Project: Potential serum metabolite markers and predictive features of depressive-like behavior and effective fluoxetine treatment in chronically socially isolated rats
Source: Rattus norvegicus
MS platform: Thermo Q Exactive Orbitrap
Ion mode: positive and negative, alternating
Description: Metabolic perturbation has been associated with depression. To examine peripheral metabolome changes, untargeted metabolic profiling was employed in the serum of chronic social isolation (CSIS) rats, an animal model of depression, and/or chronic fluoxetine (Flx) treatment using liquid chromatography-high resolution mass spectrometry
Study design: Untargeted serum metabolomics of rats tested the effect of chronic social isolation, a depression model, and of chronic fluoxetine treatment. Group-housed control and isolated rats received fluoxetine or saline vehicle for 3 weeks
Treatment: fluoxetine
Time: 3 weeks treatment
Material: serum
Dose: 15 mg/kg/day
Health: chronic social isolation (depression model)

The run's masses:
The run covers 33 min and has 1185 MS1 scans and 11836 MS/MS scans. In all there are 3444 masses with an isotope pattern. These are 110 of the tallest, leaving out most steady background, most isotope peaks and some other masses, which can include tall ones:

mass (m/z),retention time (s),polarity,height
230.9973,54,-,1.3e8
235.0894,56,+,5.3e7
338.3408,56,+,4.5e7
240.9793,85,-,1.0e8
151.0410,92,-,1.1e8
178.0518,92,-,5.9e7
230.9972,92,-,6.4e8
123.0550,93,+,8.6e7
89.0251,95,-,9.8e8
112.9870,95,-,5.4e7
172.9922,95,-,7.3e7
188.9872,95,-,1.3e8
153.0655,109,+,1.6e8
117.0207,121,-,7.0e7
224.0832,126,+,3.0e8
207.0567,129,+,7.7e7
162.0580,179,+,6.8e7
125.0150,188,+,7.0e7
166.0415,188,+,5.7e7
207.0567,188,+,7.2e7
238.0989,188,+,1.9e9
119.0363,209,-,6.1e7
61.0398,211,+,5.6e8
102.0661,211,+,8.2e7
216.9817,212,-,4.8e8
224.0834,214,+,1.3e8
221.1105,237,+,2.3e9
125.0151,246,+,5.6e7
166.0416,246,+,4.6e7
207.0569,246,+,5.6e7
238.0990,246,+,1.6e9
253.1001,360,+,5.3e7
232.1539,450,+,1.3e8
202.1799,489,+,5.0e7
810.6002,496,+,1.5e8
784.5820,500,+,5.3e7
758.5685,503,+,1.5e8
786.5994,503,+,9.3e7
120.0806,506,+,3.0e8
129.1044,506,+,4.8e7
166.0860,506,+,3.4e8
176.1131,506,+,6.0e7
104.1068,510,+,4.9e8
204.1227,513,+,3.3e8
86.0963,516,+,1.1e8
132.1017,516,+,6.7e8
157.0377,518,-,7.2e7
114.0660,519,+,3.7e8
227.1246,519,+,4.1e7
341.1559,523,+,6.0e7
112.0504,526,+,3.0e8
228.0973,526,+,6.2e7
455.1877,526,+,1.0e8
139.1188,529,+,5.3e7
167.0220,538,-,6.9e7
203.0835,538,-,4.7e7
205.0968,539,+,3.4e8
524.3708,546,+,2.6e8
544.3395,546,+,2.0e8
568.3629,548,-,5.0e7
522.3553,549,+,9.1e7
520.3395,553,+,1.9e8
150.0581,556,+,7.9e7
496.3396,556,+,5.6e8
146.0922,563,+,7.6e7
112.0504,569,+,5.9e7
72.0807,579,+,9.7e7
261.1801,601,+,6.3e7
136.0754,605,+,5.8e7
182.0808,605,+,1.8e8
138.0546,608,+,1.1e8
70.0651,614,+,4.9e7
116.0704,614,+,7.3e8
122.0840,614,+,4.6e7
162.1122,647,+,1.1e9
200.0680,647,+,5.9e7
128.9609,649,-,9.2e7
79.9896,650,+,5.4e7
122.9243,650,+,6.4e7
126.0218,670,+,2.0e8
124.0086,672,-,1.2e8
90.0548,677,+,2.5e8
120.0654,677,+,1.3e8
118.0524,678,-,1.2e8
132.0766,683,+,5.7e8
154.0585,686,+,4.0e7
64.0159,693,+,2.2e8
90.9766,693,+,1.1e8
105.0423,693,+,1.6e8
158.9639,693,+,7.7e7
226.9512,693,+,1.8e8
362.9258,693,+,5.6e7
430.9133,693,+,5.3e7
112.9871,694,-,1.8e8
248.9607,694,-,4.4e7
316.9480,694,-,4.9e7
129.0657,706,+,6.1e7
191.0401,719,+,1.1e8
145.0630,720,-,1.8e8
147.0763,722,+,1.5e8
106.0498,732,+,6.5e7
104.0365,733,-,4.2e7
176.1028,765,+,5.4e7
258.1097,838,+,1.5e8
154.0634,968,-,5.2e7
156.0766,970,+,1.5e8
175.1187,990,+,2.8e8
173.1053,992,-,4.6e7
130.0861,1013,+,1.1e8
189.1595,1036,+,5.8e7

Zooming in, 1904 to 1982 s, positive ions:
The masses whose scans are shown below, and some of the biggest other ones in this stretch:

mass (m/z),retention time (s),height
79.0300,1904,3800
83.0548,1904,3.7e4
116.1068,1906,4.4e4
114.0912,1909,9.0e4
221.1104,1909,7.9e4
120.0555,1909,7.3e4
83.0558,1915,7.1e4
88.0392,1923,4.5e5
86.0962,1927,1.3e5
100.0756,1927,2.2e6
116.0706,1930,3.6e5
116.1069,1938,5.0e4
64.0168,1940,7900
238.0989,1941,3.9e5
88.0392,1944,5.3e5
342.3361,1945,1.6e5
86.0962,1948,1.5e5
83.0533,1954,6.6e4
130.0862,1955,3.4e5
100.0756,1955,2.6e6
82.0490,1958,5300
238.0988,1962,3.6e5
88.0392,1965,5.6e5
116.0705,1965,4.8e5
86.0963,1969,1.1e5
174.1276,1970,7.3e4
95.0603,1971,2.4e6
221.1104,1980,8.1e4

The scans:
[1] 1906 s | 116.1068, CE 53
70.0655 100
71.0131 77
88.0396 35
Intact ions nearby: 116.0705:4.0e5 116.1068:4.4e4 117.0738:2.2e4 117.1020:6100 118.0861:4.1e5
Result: The ion is C6H14NO+. The spectrum may be mixed.

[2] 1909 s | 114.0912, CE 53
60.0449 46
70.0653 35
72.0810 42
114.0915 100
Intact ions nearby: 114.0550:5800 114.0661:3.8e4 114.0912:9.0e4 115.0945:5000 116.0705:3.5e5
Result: Likely formula C6H11NO ([M+H]+, ion C6H12NO+). (p = 0.76).
Chance of each structure for C6H11NO [M+H]+: 2-methylidene-1,3-oxazepane, C=C1NCCCCO1 7%; 2,4-dimethyl-5,6-dihydro-4H-1,3-oxazine, CC1=NC(C)CCO1 5%; 2-(2-methylpropylideneamino)ethenol, CC(C)C=NC=CO 4%; not listed 84%
Fragment ions: 60.0449 C2H6NO+; 70.0653 C4H8N+; 72.0810 C4H10N+; 114.0915 precursor

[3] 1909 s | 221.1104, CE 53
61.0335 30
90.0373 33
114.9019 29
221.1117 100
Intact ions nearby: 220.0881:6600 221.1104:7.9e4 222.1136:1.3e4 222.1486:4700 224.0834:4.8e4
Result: Likely Xylazine, Cc1cccc(C)c1NC1=NCCCS1 (C12H16N2S, [M+H]+).

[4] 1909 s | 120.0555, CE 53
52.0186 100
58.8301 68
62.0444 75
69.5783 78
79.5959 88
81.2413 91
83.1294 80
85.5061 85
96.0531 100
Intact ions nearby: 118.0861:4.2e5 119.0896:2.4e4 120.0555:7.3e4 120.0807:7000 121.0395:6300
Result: Tentative composition C6H6N3+. This scan alone may not settle the call. Some main peaks are unassigned, so the spectrum may be mixed.

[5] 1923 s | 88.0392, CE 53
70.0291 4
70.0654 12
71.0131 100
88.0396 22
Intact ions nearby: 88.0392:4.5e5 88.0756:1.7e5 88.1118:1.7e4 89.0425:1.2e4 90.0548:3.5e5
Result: The ion is C3H6NO2+. (p = 1.00).
Fragment ions: 70.0291 C3H4NO+; 71.0131 C3H3O2+; 88.0396 precursor

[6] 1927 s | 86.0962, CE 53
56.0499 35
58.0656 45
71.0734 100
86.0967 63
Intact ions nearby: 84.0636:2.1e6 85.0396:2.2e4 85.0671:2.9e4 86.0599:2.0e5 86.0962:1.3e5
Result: The ion is C5H12N+. (p = 1.00). Class: Organonitrogen compounds.
Fragment ions: 56.0499 C3H6N+; 58.0656 C3H8N+; 86.0967 precursor

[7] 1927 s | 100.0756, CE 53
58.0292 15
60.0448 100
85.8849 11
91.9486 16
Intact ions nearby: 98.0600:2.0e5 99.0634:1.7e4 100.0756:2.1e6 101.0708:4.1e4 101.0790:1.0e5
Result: The ion is C5H10NO+. (p = 1.00).
Fragment ions: 58.0292 C2H4NO+; 60.0448 C2H6NO+

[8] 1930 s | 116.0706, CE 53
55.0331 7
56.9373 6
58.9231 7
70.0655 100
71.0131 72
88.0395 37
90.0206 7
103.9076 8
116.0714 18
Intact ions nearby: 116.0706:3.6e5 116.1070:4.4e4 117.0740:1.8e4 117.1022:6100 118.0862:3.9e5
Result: Likely formula C5H9NO2 ([M+H]+, ion C5H10NO2+). (p = 0.95).
Fragment ions: 70.0655 C4H8N+; 71.0131 C3H3O2+; 88.0395 C3H6NO2+; 116.0714 precursor

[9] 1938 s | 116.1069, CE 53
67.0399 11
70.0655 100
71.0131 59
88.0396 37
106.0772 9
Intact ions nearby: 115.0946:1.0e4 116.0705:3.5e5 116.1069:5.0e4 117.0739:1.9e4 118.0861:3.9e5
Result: The ion is C6H14NO+. The spectrum may be mixed.

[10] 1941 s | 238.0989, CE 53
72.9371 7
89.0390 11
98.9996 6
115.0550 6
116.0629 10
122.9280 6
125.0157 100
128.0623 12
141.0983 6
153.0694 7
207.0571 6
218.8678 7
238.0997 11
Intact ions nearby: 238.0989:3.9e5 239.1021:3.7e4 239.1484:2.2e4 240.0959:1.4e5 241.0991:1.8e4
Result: The ion is C13H17ClNO+. (p = 1.00).
Fragment ions: 89.0390 C7H5+; 98.9996 C5H4Cl+; 115.0550 C9H7+; 125.0157 C7H6Cl+; 128.0623 C10H8+•; 207.0571 C12H12ClO+; 238.0997 precursor

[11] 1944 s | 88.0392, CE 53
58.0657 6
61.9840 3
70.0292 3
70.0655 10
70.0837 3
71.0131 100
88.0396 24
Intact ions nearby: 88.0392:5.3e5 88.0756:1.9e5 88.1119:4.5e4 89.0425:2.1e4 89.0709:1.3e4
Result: The ion is C3H6NO2+. (p = 1.00).
Fragment ions: 71.0131 C3H3O2+; 88.0396 precursor

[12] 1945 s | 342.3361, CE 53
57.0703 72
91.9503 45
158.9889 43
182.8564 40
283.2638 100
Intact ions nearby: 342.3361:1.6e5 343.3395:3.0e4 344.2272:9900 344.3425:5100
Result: The ion is C21H44NO2+. (p = 0.98).
Chance of each structure for C21H44NO2 [M]+: hexadecanoylcholine, CCCCCCCCCCCCCCCC(=O)OCC[N+](C)(C)C 22%; not listed 78%
Fragment ions: 57.0703 C4H9+; 283.2638 C18H35O2+

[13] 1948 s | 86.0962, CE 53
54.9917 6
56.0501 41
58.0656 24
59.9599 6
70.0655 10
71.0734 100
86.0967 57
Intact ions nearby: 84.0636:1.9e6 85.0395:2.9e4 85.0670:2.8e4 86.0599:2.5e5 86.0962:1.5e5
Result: The ion is C5H12N+. (p = 1.00). Class: Organonitrogen compounds.
Fragment ions: 56.0501 C3H6N+; 58.0656 C3H8N+; 70.0655 C4H8N+; 86.0967 precursor

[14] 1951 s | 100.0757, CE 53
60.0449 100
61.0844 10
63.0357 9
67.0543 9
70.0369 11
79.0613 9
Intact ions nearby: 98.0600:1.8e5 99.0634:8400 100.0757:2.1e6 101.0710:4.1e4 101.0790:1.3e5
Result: The ion is C5H10NO+. (p = 0.93).
Chance of each structure for C5H9NO [M+H]+: 3-propan-2-ylaziridin-2-one, CC(C)C1NC1=O 9%; alpha-Valerolactam, CCCC1NC1=O 4%; not listed 87%
Fragment ions: 60.0449 C2H6NO+

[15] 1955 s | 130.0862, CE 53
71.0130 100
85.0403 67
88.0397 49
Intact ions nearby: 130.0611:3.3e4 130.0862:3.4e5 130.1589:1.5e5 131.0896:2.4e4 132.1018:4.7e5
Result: The ion is C6H12NO2+. (p = 0.99).
Fragment ions: 71.0130 C3H3O2+; 88.0397 C3H6NO2+

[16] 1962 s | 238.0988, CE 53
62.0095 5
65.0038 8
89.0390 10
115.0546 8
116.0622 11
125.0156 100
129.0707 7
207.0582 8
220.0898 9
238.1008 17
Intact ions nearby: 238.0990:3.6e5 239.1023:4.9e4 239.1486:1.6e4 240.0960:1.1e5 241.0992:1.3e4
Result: The ion is C13H17ClNO+. (p = 1.00). Class: Benzene and substituted derivatives.
Fragment ions: 89.0390 C7H5+; 115.0546 C9H7+; 116.0622 C9H8+•; 125.0156 C7H6Cl+; 129.0707 C10H9+; 207.0582 C12H12ClO+; 220.0898 C13H15ClN+; 238.1008 precursor

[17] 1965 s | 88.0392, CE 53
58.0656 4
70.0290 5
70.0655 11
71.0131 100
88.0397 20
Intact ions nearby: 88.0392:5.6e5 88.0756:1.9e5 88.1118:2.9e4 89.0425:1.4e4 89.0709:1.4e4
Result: The ion is C3H6NO2+. (p = 1.00).
Fragment ions: 70.0290 C3H4NO+; 71.0131 C3H3O2+; 88.0397 precursor

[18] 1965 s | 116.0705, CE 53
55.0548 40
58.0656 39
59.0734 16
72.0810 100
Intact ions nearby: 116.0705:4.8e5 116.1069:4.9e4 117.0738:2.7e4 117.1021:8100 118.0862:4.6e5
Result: The ion is C5H10NO2+. (p = 1.00).
Fragment ions: 55.0548 C4H7+; 58.0656 C3H8N+; 72.0810 C4H10N+

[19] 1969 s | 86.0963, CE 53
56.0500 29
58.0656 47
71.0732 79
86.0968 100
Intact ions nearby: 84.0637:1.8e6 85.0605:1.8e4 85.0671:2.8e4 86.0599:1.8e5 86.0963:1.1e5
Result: The ion is C5H12N+. (p = 1.00).
Fragment ions: 56.0500 C3H6N+; 58.0656 C3H8N+; 86.0968 precursor

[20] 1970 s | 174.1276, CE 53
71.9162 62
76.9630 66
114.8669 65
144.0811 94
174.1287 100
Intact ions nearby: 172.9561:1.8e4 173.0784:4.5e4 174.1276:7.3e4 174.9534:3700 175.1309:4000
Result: Tentative composition C12H16N+.

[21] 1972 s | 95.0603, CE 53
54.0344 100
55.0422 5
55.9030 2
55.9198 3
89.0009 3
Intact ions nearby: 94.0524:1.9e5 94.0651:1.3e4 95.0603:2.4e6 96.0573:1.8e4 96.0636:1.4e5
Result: The ion is C5H7N2+. (p = 0.97).
Fragment ions: 54.0344 C3H4N+

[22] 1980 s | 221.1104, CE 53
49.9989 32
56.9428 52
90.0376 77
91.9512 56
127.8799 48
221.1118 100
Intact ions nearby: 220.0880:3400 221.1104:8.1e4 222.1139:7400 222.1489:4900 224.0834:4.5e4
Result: [M+H]+ of C12H16N2S: Xylazine, Cc1cccc(C)c1NC1=NCCCS1. Some main peaks are unassigned, so the spectrum may be mixed.

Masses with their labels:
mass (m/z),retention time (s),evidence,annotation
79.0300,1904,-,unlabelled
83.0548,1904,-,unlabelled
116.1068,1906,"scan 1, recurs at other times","probably C6H14NO+ (the spectrum may be mixed) (perhaps background, or a peak's tail)"
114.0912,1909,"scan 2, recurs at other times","probably C6H11NO [M+H]+ (perhaps background, or a peak's tail)"
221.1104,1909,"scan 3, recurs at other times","likely Xylazine, C12H16N2S [M+H]+ (perhaps background, or a peak's tail)"
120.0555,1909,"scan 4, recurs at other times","tentatively C6H6N3+ (the spectrum may be mixed) (perhaps background, or a peak's tail)"
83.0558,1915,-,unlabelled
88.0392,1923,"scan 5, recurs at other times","C3H6NO2+ (perhaps background, or a peak's tail)"
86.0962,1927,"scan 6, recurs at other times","C5H12N+ (perhaps background, or a peak's tail)"
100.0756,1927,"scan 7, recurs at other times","C5H10NO+ (perhaps background, or a peak's tail)"
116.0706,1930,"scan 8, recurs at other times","probably C5H9NO2 [M+H]+ (perhaps background, or a peak's tail)"
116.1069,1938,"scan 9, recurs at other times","probably C6H14NO+ (the spectrum may be mixed) (perhaps background, or a peak's tail)"
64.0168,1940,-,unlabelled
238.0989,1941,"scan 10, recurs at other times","C13H17ClNO+ (perhaps background, or a peak's tail)"
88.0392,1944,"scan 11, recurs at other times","C3H6NO2+ (perhaps background, or a peak's tail)"
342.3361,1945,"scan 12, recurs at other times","C21H44NO2+ (perhaps background, or a peak's tail)"
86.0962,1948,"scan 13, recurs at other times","C5H12N+ (perhaps background, or a peak's tail)"
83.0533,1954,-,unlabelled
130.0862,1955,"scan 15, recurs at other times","C6H12NO2+ (perhaps background, or a peak's tail)"
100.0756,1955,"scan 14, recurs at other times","C5H10NO+ (perhaps background, or a peak's tail)"
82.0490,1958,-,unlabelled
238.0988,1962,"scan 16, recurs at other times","C13H17ClNO+ (perhaps background, or a peak's tail)"
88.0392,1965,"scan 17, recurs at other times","C3H6NO2+ (perhaps background, or a peak's tail)"
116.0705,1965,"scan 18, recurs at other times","C5H10NO2+ (perhaps background, or a peak's tail)"
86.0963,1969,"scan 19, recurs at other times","C5H12N+ (perhaps background, or a peak's tail)"
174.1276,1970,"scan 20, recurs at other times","tentatively C12H16N+ (perhaps background, or a peak's tail)"
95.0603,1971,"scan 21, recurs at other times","C5H7N2+ (perhaps background, or a peak's tail)"
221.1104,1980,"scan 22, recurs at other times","likely Xylazine, C12H16N2S [M+H]+ (the spectrum may be mixed) (perhaps background, or a peak's tail)"